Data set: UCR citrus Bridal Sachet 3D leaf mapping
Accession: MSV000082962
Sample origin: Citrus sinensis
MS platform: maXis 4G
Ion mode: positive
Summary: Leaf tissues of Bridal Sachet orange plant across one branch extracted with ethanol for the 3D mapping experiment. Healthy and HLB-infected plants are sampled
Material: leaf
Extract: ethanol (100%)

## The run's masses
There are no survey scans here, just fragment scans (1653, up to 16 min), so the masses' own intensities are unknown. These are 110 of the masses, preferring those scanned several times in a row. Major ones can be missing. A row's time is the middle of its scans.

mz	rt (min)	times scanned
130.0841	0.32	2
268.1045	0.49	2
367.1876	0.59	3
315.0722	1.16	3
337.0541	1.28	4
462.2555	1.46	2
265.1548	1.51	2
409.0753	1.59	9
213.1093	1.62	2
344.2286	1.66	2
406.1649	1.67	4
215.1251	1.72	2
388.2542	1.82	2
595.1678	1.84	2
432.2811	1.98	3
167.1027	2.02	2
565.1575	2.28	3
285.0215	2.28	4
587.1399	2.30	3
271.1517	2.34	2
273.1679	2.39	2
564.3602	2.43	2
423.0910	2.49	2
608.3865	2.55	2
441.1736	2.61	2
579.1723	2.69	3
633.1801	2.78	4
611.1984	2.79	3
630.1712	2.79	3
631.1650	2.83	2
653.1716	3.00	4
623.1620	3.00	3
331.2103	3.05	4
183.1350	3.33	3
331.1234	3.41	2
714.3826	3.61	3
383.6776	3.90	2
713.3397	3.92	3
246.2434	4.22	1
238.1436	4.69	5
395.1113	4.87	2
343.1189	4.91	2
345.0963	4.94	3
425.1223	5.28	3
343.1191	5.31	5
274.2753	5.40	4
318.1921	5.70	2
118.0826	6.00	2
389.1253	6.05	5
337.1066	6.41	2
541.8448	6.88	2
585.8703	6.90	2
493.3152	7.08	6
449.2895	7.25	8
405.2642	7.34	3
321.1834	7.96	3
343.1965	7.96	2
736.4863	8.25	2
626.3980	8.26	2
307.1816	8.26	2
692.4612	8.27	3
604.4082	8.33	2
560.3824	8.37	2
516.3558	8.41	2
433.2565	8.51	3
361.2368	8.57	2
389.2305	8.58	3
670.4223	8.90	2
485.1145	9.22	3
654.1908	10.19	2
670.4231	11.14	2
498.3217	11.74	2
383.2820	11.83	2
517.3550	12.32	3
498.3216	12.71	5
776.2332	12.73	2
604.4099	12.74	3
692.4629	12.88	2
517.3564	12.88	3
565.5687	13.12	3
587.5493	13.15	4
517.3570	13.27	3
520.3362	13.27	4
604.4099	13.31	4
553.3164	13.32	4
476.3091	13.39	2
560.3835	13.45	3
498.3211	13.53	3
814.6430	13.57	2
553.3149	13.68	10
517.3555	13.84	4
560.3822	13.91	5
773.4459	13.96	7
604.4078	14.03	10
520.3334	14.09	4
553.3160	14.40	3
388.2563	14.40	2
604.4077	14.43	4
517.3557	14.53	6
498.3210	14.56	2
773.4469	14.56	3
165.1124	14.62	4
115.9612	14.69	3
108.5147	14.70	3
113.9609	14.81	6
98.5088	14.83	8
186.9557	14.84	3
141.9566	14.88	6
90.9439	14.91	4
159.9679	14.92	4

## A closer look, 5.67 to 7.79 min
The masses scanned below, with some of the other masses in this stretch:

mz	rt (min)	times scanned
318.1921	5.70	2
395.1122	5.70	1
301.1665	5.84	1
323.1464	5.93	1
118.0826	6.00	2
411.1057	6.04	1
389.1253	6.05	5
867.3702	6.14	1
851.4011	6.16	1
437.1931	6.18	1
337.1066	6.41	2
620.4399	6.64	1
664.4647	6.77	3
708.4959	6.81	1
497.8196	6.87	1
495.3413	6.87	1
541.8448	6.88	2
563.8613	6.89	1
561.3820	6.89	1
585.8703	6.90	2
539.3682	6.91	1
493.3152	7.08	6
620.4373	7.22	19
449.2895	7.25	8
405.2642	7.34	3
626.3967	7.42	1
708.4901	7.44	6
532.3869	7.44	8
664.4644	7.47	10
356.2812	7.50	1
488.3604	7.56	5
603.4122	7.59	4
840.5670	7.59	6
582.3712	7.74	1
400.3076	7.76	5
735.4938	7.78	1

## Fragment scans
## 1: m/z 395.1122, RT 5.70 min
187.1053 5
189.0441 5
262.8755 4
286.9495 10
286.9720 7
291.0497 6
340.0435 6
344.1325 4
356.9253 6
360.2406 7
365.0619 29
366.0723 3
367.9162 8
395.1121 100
The ion is C20H20NaO7+. This scan alone may not settle the call.

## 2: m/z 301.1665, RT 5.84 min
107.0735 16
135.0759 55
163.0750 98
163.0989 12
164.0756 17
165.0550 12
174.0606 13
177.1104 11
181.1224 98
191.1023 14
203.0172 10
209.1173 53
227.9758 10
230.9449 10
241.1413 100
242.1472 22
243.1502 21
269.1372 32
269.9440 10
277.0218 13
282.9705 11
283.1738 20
C15H25O6+; most likely C15H24O6 as [M+H]+. No structure assigned. This scan alone may not settle the call.
Assigned peaks:
163.0750 = C10H11O2+
165.0550 = C9H9O3+
181.1224 = C11H17O2+
209.1173 = C12H17O3+ (C3H8O3 lost)
241.1413 = C13H21O4+ (C2H4O2 lost)
269.1372 = C14H21O5+ (CH4O lost)

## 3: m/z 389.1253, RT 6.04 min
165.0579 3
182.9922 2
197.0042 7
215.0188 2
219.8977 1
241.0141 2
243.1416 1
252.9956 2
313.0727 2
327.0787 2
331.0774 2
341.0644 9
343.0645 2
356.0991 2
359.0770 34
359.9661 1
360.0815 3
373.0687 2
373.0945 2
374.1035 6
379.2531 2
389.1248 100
C20H21O8+; most likely C20H20O8 as [M+H]+. No structure assigned. Likely class: Flavonoids.
Assigned peaks:
215.0188 = C8H7O7+
331.0774 = C17H15O7+ (C3H6O lost)
341.0644 = C18H13O7+
359.0770 = C18H15O8+ (C2H6 lost)
389.1248 = C20H21O8+ (precursor)
Chance of each structure for C20H20O8 [M+H]+:
UNII-8YB4C23QVN, COc1ccc(-c2cc(=O)c3c(OC)c(OC)c(O)c(OC)c3o2)cc1OC (0.14)
5-Demethylnobiletin, COc1ccc(-c2cc(=O)c3c(O)c(OC)c(OC)c(OC)c3o2)cc1OC (0.05)
something else (0.81)

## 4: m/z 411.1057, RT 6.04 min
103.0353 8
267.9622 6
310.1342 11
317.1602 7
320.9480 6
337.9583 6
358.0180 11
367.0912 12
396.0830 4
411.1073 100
Comes out with scan 3, and the two masses fit one molecule, C20H20O8, as [M+H]+ there and [M+Na]+ here. That would make the ion C20H20NaO8+.

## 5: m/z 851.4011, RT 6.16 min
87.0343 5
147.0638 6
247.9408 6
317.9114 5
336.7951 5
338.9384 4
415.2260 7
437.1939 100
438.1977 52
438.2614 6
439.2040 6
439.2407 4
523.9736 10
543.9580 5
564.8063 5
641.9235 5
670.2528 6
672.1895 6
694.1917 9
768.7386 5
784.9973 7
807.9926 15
Tentative composition C48H60NaO12+. This scan alone may not settle the call.
Assigned peaks:
147.0638 = C6H11O4+

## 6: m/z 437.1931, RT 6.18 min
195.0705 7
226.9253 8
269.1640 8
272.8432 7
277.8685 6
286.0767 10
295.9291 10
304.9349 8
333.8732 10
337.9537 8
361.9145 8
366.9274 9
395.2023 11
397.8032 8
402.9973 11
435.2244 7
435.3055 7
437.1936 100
Tentative composition C24H30NaO6+. This scan alone may not settle the call.

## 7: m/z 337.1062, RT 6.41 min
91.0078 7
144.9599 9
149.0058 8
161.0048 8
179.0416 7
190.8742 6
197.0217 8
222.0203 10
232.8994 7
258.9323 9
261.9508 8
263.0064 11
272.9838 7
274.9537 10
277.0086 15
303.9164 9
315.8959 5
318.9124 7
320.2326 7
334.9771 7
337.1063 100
Tentative composition C18H18NaO5+. This ion alone may not settle the call.

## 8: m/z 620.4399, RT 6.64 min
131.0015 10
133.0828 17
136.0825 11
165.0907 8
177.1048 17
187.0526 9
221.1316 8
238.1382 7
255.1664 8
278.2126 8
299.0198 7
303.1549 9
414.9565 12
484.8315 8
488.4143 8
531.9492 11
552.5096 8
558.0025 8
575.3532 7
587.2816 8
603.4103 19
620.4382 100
The ion is C32H62NO10+. This scan alone may not settle the call.

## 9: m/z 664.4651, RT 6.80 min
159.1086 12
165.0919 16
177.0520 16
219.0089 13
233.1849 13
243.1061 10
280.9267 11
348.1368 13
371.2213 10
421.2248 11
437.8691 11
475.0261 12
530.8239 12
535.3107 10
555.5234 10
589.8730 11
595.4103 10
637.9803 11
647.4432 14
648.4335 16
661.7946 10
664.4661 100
The ion is C34H66NO11+. This scan alone may not settle the call.

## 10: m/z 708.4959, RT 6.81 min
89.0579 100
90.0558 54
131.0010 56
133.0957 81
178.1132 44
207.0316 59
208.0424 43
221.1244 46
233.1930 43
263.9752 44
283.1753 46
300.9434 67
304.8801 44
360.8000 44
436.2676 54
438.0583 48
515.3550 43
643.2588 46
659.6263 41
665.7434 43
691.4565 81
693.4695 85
The ion is C36H70NO12+. This scan alone may not settle the call.

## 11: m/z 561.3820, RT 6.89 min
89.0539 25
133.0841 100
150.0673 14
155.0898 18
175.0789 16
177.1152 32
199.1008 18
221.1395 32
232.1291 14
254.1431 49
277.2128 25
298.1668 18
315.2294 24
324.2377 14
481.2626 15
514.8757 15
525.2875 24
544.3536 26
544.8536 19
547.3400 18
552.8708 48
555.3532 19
Neutral losses: NH3 to 544.3536. No formula scored well. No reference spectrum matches.

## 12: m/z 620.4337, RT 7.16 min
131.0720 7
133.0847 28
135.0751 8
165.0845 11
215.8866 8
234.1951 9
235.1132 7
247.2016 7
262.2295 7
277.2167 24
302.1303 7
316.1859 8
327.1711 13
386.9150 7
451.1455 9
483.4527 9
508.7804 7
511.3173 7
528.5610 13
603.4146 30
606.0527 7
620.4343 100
Tentative composition C32H62NO10+. This scan alone may not settle the call.

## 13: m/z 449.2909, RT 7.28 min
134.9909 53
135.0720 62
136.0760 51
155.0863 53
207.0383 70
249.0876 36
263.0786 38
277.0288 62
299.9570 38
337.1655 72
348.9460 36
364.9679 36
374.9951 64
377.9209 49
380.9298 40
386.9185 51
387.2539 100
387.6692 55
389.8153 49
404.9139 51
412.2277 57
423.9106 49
Tentative composition C24H42NaO6+. This ion alone may not settle the call.

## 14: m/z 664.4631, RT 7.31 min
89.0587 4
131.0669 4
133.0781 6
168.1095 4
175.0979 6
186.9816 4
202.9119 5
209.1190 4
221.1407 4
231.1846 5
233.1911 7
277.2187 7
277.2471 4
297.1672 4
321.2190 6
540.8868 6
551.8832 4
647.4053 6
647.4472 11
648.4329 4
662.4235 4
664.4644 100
The ion is C34H66NO11+. This scan alone may not settle the call.

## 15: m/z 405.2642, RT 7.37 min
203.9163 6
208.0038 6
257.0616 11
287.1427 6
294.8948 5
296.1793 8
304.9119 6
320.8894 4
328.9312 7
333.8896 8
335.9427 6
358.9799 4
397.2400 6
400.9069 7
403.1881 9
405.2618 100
Tentative composition C22H38NaO5+. This ion alone may not settle the call.

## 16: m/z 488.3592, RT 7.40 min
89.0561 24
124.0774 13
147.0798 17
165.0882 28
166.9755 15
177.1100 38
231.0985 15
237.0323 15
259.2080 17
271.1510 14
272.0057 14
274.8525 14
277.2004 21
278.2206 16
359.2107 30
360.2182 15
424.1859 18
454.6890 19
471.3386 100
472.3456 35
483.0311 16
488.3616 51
Tentative composition C26H50NO7+. This scan alone may not settle the call. Much of the strong signal is not assigned to this ion.

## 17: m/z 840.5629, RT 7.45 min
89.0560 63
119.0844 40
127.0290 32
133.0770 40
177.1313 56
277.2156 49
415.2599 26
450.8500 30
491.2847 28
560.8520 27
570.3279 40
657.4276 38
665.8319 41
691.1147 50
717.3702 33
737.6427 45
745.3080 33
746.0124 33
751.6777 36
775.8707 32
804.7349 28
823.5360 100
The ion is C42H82NO15+. This scan alone may not settle the call.

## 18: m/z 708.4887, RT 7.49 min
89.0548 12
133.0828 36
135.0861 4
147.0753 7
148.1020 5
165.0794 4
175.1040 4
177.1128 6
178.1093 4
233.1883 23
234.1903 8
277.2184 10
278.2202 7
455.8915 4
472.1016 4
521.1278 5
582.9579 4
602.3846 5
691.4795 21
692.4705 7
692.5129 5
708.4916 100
The ion is C36H70NO12+. This scan alone may not settle the call.

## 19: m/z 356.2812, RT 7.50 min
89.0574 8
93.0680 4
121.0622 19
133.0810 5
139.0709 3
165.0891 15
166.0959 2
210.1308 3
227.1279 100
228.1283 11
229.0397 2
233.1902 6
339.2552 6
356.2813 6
[M+NH4]+ of C20H34O4; best candidate, uncertain: CC(C)(C)CC(C)(C)c1ccc(OCCOCCOCCO)cc1. This scan alone may not settle the call.
Assigned peaks:
93.0680 = C7H9+
227.1279 = C12H19O4+
356.2813 = C20H38NO4+ (precursor)
Chance of each structure for C20H34O4 [M+NH4]+:
CC(C)(C)CC(C)(C)c1ccc(OCCOCCOCCO)cc1 (0.58)
CCCCCC(C)(C)c1ccc(OCCOCCOCCO)cc1 (0.03)
something else (0.39)

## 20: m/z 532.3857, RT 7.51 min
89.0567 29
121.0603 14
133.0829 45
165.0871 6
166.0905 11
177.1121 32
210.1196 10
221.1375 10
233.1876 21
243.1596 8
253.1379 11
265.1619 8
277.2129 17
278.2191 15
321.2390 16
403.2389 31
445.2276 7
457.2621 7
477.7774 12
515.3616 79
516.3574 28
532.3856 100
The ion is C28H54NO8+. This scan alone may not settle the call.

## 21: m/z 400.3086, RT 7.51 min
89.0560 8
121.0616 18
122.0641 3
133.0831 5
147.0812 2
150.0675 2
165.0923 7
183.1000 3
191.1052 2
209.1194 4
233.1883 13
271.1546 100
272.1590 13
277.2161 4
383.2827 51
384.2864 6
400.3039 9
[M+NH4]+ of C22H38O5; best candidate, uncertain: Triton X-45(n=4), CC(C)(C)CC(C)(C)c1ccc(OCCOCCOCCOCCO)cc1. Likely class: Benzene and substituted derivatives. This scan alone may not settle the call.
Assigned peaks:
271.1546 = C14H23O5+
400.3039 = C22H42NO5+ (precursor)
Chance of each structure for C22H38O5 [M+NH4]+:
Triton X-45(n=4), CC(C)(C)CC(C)(C)c1ccc(OCCOCCOCCOCCO)cc1 (0.65)
something else (0.35)

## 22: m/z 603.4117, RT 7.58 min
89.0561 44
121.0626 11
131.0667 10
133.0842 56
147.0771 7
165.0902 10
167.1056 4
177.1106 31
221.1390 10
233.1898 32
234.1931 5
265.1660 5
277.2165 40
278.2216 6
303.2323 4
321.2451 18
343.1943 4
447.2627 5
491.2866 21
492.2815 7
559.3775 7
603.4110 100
C32H59O10+; most likely C32H58O10 as [M+H]+. No structure assigned. This scan alone may not settle the call.
Assigned peaks:
167.1056 = C10H15O2+
221.1390 = C10H21O5+
265.1660 = C12H25O6+
277.2165 = C18H29O2+
303.2323 = C20H31O2+
343.1943 = C14H31O9+
491.2866 = C24H43O10+
559.3775 = C30H55O9+ (C2H4O lost)
603.4110 = C32H59O10+ (precursor)
Chance of each structure for C32H58O10 [M+H]+:
Igepal CA, CC(C)(C)CC(C)(C)c1ccc(OCCOCCOCCOCCOCCOCCOCCOCCOCCO)cc1 (0.21)
something else (0.79)

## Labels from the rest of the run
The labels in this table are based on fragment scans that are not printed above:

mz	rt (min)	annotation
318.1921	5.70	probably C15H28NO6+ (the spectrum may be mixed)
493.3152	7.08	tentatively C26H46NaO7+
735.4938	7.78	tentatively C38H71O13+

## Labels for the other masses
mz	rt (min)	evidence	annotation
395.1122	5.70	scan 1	probably C20H20NaO7+
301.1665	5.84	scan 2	probably C15H24O6 [M+H]+
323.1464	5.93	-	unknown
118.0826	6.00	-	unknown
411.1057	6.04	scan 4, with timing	probably [M+Na]+ of the molecule that gives 389.1253 (C20H20O8)
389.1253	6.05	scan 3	probably C20H20O8 [M+H]+
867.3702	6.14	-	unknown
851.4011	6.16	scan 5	tentatively C48H60NaO12+
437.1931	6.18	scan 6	tentatively C24H30NaO6+
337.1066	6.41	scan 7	tentatively C18H18NaO5+
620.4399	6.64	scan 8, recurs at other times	probably C32H62NO10+ (perhaps background, or a peak's tail)
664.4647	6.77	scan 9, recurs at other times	probably C34H66NO11+ (perhaps background, or a peak's tail)
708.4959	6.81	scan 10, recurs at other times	probably C36H70NO12+ (perhaps background, or a peak's tail)
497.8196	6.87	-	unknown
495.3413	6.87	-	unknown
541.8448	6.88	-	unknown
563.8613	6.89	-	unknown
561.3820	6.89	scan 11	unknown
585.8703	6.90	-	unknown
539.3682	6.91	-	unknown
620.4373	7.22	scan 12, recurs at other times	tentatively C32H62NO10+ (perhaps background, or a peak's tail)
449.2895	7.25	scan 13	tentatively C24H42NaO6+
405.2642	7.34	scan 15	tentatively C22H38NaO5+
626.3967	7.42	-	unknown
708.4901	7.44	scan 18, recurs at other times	probably C36H70NO12+ (perhaps background, or a peak's tail)
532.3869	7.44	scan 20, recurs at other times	probably C28H54NO8+ (perhaps background, or a peak's tail)
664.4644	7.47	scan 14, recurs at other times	probably C34H66NO11+ (perhaps background, or a peak's tail)
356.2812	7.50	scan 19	tentatively CC(C)(C)CC(C)(C)c1ccc(OCCOCCOCCO)cc1, C20H34O4 [M+NH4]+, usually a lab contaminant
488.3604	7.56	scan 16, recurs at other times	tentatively C26H50NO7+ (the spectrum may be mixed) (perhaps background, or a peak's tail)
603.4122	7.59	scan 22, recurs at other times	probably C32H58O10 [M+H]+ (perhaps background, or a peak's tail)
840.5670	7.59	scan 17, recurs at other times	probably C42H82NO15+ (perhaps background, or a peak's tail)
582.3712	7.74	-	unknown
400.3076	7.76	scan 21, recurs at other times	tentatively Triton X-45(n=4), C22H38O5 [M+NH4]+, usually a lab contaminant (perhaps background, or a peak's tail)

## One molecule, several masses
- At 6.05 min, 2 masses probably come from one molecule, C20H20O8: 389.1253 [M+H]+ and 411.1057 [M+Na]+.